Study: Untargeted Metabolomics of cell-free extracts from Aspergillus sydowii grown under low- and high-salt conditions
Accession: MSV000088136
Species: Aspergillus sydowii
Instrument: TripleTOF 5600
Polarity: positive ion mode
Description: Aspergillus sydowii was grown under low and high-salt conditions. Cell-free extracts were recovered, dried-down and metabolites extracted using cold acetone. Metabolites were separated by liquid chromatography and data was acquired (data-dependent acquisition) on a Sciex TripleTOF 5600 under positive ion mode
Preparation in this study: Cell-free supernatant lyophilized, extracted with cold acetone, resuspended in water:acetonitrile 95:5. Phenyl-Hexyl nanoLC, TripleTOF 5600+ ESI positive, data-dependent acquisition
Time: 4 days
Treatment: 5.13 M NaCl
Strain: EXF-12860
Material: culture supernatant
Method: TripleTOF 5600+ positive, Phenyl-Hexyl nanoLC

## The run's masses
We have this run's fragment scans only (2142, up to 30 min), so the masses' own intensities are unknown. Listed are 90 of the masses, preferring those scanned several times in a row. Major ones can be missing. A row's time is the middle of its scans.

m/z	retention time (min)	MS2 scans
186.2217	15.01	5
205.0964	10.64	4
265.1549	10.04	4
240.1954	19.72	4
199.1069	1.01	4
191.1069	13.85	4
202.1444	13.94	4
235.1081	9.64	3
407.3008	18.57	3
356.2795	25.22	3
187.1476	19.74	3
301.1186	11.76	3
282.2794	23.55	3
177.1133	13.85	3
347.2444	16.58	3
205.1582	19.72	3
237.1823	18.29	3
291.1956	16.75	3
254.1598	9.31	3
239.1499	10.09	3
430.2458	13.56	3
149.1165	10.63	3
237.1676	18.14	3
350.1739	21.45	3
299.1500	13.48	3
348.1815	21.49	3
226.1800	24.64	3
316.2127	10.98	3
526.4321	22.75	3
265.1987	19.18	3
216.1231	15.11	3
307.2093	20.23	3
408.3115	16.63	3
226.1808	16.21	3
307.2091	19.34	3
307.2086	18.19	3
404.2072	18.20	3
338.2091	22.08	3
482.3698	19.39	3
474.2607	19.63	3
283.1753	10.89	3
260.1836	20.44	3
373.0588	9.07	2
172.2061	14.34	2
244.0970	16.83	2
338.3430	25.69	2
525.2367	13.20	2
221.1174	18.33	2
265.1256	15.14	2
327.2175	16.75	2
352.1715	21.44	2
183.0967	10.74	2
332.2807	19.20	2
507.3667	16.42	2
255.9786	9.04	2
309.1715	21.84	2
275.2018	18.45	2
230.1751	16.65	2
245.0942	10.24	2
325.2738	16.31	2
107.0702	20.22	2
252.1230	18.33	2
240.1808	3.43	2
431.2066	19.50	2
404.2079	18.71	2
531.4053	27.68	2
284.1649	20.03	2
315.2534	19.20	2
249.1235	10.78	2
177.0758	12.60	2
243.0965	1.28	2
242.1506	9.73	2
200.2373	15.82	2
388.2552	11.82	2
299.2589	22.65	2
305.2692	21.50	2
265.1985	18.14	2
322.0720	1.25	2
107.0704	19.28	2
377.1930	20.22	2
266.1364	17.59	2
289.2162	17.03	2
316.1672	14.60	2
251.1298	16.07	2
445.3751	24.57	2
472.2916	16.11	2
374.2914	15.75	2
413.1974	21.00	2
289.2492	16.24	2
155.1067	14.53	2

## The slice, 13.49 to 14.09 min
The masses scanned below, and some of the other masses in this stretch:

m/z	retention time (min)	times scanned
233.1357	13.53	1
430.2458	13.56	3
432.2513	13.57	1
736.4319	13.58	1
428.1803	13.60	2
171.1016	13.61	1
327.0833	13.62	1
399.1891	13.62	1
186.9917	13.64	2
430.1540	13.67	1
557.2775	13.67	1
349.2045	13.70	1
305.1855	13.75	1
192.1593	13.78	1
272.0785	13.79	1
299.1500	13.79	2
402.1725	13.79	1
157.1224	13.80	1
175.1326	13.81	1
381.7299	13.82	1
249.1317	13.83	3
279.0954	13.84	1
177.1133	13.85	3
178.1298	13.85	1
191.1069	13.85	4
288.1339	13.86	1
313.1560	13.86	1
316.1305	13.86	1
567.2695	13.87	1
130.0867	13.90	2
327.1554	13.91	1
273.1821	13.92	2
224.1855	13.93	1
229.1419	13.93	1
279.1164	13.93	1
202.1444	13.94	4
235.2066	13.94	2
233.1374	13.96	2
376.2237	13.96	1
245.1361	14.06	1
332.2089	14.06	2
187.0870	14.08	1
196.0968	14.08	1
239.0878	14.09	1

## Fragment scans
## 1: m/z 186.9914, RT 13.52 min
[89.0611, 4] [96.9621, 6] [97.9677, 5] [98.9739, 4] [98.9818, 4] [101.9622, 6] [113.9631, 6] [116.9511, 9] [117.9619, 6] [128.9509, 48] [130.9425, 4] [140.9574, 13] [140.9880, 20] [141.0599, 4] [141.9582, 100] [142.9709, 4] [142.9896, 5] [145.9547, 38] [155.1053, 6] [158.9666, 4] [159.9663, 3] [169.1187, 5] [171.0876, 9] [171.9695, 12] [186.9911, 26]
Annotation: Reads as inorganic or metal-containing ion. (p = 0.80)

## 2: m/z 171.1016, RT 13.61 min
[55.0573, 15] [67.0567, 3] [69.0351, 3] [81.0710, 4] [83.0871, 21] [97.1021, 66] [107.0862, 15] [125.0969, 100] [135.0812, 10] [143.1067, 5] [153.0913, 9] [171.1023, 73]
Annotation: Ion formula C9H15O3+; adduct and structure open. (p = 0.98).
Ranked candidates for C9H14O3 [M+H]+: 3-butyl-3-methyloxolane-2,5-dione, CCCCC1(C)CC(=O)OC1=O 5%; 3,3,4,4-tetramethyloxane-2,6-dione, CC1(C)CC(=O)OC(=O)C1(C)C 5%; 3-methyl-3-propyloxane-2,6-dione, CCCC1(C)CCC(=O)OC1=O 3%; something else 87%
Peaks: m/z 97.1021 C7H13+ (loss of C2H2O3); m/z 107.0862 C8H11+ (loss of CH2O2 + H2O); m/z 125.0969 C8H13O+ (loss of CH2O2); m/z 135.0812 C9H11O+ (loss of 2 H2O); m/z 143.1067 C8H15O2+ (loss of CO); m/z 153.0913 C9H13O2+ (loss of H2O); m/z 171.1023 C9H15O3+ (precursor)

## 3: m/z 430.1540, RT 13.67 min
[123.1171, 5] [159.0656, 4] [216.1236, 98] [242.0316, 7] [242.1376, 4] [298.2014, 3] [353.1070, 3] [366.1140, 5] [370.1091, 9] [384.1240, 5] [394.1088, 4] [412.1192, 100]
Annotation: Fragments with one fitting formula: 123.1171 C9H15+. Tentative formulas, best first: C19H28NO8S+, score 0.37.

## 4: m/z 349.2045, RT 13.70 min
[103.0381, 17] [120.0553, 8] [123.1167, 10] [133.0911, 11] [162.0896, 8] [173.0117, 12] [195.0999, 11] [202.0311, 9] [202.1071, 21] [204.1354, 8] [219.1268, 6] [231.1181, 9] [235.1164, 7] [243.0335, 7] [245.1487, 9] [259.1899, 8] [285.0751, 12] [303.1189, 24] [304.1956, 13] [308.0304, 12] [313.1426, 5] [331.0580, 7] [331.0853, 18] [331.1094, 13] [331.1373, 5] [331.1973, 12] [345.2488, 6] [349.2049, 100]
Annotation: Fragments with one fitting formula: 123.1167 C9H15+, 103.0381 C4H7O3+.

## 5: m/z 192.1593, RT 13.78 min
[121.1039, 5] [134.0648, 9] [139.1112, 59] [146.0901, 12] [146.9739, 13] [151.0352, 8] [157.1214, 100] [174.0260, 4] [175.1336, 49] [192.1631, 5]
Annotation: Best ion formula, uncertain: C9H22NO3+. This ion alone may not settle the call.

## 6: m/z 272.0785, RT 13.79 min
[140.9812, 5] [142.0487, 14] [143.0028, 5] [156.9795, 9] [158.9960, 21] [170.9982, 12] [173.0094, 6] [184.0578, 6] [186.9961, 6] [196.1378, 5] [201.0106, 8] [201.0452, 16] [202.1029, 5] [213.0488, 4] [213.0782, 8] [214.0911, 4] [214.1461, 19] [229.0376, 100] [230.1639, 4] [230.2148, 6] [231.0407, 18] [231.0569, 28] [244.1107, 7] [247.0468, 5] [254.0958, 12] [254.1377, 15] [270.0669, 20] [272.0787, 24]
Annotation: Tentative formulas, best first: C8H18NO7S+, score 0.09.

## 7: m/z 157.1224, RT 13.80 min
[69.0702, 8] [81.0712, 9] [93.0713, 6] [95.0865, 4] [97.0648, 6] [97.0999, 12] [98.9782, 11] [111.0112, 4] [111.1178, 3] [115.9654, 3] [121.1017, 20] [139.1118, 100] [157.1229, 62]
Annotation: Ion formula C9H17O2+; adduct and structure open. (p = 0.92). Likely class: Lactones.
Peaks: m/z 69.0702 C5H9+ (loss of C4H8O2); m/z 81.0712 C6H9+ (loss of C3H8O2); m/z 93.0713 C7H9+; m/z 95.0865 C7H11+ (loss of C2H6O2); m/z 97.0648 C6H9O+ (loss of C3H8O); m/z 121.1017 C9H13+ (loss of 2 H2O); m/z 139.1118 C9H15O+ (loss of H2O); m/z 157.1229 C9H17O2+ (precursor)

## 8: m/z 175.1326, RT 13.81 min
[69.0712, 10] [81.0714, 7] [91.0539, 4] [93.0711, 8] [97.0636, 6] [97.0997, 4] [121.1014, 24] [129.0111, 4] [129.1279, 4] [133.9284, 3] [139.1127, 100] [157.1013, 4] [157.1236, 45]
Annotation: Best ion formula, uncertain: C9H19O3+. (p = 0.74).
Peaks: m/z 69.0712 C5H9+; m/z 91.0539 C7H7+; m/z 93.0711 C7H9+; m/z 121.1014 C9H13+ (loss of 3 H2O); m/z 129.1279 C8H17O+ (loss of CH2O2); m/z 139.1127 C9H15O+ (loss of 2 H2O); m/z 157.1236 C9H17O2+ (loss of H2O)

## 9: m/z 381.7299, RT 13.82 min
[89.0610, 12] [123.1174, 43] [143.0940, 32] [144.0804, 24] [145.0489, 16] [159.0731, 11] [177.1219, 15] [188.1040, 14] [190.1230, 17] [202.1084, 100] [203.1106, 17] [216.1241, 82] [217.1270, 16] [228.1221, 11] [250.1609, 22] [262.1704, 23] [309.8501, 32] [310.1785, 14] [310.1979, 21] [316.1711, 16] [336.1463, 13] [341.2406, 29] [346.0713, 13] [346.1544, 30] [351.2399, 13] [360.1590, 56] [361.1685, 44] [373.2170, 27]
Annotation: Fragments with one fitting formula: 123.1174 C9H15+, 89.0610 C4H9O2+.

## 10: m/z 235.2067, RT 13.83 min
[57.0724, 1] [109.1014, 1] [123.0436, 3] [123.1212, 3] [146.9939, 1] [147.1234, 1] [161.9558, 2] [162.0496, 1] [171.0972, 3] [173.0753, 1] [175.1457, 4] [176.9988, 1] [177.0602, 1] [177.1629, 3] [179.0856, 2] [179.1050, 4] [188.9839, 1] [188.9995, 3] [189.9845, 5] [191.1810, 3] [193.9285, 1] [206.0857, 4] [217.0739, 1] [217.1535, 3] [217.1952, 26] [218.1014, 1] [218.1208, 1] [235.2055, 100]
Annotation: Ion formula C16H27O+; adduct and structure open. (p = 0.91).
Ranked candidates for C16H26O [M+H]+: CCCC1OC2CCCCC2C2=CCCCC21 15%; CC(C)C1OC2CCCCC2C2=CCCCC21 8%; 4-(2,2,4,6,6-pentamethylcyclohex-3-en-1-yl)pent-3-en-2-one, CC(=O)C=C(C)C1C(C)(C)C=C(C)CC1(C)C 7%; something else 70%
Peaks: m/z 109.1014 C8H13+; m/z 177.1629 C13H21+ (loss of C3H6O); m/z 191.1810 C14H23+ (loss of C2H4O); m/z 217.1952 C16H25+ (loss of H2O); m/z 235.2055 C16H27O+ (precursor)

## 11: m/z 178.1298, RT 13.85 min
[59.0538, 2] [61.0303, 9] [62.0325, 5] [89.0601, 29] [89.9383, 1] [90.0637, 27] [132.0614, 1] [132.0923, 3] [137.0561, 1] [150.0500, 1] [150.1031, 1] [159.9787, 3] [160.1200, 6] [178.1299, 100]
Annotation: Precursor loses H2O to 160.1200.

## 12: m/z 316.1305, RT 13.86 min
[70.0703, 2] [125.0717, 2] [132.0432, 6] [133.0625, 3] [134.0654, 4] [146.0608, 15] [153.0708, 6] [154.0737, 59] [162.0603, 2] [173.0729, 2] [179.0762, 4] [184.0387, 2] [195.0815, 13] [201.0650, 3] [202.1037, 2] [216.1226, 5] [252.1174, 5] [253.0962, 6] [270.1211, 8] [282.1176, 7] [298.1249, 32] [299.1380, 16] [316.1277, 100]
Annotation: C16H18N3O4+; most likely C16H17N3O4 as [M+H]+. No structure assigned. (p = 0.96).
Ranked candidates for C16H17N3O4 [M+H]+: Asperochramide D, O=C1NC(CC2(O)C(=O)Nc3ccccc32)C(=O)N2CCCC12 11%; something else 89%
Peaks: m/z 146.0608 C9H8NO+; m/z 153.0708 C12H9+; m/z 154.0737 C7H10N2O2+•; m/z 184.0387 C11H6NO2+; m/z 195.0815 C14H11O+; m/z 201.0650 C11H9N2O2+; m/z 253.0962 C15H13N2O2+ (loss of CH5NO2); m/z 316.1277 C16H18N3O4+ (precursor)

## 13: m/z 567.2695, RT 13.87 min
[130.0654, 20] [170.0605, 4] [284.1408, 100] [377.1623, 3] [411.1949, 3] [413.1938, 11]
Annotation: Ion formula C32H35N6O4+; adduct and structure open. (p = 1.00). Likely class: Carboxylic acids and derivatives.
Peaks: m/z 130.0654 C9H8N+; m/z 284.1408 C16H18N3O2+

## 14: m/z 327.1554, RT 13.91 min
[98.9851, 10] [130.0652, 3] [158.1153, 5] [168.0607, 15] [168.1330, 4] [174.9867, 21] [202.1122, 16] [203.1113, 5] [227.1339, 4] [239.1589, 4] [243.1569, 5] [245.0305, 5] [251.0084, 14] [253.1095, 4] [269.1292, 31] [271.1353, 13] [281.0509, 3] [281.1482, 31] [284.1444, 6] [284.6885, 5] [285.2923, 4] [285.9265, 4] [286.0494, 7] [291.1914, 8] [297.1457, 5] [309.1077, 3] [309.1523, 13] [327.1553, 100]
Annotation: Precursor loses CH2O to 297.1457. Fragments with one fitting formula: 130.0652 C9H8N+.

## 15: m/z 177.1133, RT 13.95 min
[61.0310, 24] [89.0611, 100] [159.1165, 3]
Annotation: Ion formula C8H17O4+; adduct and structure open. (p = 1.00).
Peaks: m/z 89.0611 C4H9O2+ (loss of C4H8O2)

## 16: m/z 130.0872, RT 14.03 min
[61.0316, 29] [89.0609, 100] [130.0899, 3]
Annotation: Ion formula C6H12NO2+; adduct and structure open. (p = 1.00).
Peaks: m/z 89.0609 C4H9O2+ (loss of C2H3N)

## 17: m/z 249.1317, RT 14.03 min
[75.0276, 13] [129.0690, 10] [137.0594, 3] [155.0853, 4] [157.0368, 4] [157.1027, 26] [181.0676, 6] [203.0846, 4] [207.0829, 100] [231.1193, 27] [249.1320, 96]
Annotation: Best ion formula, uncertain: C15H21OS+. (p = 0.83).
Peaks: m/z 75.0276 C3H7S+; m/z 157.1027 C12H13+ (loss of C3H8OS); m/z 181.0676 C10H13OS+ (loss of C5H8); m/z 207.0829 C12H15OS+ (loss of C3H6); m/z 231.1193 C15H19S+ (loss of H2O); m/z 249.1320 C15H21OS+ (precursor)

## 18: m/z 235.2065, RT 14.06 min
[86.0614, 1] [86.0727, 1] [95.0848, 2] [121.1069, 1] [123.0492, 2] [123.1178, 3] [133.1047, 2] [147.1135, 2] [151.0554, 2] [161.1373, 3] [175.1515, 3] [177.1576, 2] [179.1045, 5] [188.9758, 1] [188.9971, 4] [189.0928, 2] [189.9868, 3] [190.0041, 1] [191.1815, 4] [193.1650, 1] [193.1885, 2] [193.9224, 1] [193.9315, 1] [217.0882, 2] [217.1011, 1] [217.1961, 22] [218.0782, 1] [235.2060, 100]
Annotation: Ion formula C16H27O+; adduct and structure open. (p = 0.93).
Ranked candidates for C16H26O [M+H]+: CCCC1OC2CCCCC2C2=CCCCC21 20%; CC(C)C1OC2CCCCC2C2=CCCCC21 9%; C=C1CC2(C)OC3(CC2C(C)C)C(C)CCC13 4%; C=C1C(C)CC2C(CC2(C)C)C(=C)CCC1O 4%; something else 63%
Peaks: m/z 95.0848 C7H11+; m/z 123.1178 C9H15+; m/z 217.1961 C16H25+ (loss of H2O); m/z 235.2060 C16H27O+ (precursor)

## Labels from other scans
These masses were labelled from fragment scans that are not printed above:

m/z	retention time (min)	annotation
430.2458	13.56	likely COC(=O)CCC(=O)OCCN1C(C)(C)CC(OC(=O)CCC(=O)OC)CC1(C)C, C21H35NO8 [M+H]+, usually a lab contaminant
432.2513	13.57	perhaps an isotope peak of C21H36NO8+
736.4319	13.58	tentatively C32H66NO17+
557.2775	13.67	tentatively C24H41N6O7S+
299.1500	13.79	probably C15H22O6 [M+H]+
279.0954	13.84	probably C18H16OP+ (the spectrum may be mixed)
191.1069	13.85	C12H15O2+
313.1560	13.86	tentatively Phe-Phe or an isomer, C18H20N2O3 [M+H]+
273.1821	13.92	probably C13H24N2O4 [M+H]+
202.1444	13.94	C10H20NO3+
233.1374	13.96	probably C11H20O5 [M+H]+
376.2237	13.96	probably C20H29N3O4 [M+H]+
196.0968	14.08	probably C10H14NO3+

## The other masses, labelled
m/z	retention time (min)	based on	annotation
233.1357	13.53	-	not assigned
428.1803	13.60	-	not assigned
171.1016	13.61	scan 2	C9H15O3+
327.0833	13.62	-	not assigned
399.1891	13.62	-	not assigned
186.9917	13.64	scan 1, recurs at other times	probably an inorganic or metal-containing ion (perhaps background, or a peak's tail)
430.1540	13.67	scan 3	not assigned
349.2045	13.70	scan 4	not assigned
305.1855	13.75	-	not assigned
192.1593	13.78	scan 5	tentatively C9H22NO3+
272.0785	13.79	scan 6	not assigned
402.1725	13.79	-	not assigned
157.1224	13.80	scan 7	C9H17O2+
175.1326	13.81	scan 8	tentatively C9H19O3+
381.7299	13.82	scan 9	not assigned
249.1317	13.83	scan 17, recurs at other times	tentatively C15H21OS+ (perhaps background, or a peak's tail)
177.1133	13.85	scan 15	C8H17O4+
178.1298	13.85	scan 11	not assigned
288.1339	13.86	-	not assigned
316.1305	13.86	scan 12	probably C16H17N3O4 [M+H]+
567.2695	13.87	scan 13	C32H35N6O4+
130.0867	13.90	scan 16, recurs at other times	C6H12NO2+ (perhaps background, or a peak's tail)
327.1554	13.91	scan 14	not assigned
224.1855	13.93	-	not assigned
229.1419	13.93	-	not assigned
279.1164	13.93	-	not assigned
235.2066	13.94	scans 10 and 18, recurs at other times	C16H27O+ (perhaps background, or a peak's tail)
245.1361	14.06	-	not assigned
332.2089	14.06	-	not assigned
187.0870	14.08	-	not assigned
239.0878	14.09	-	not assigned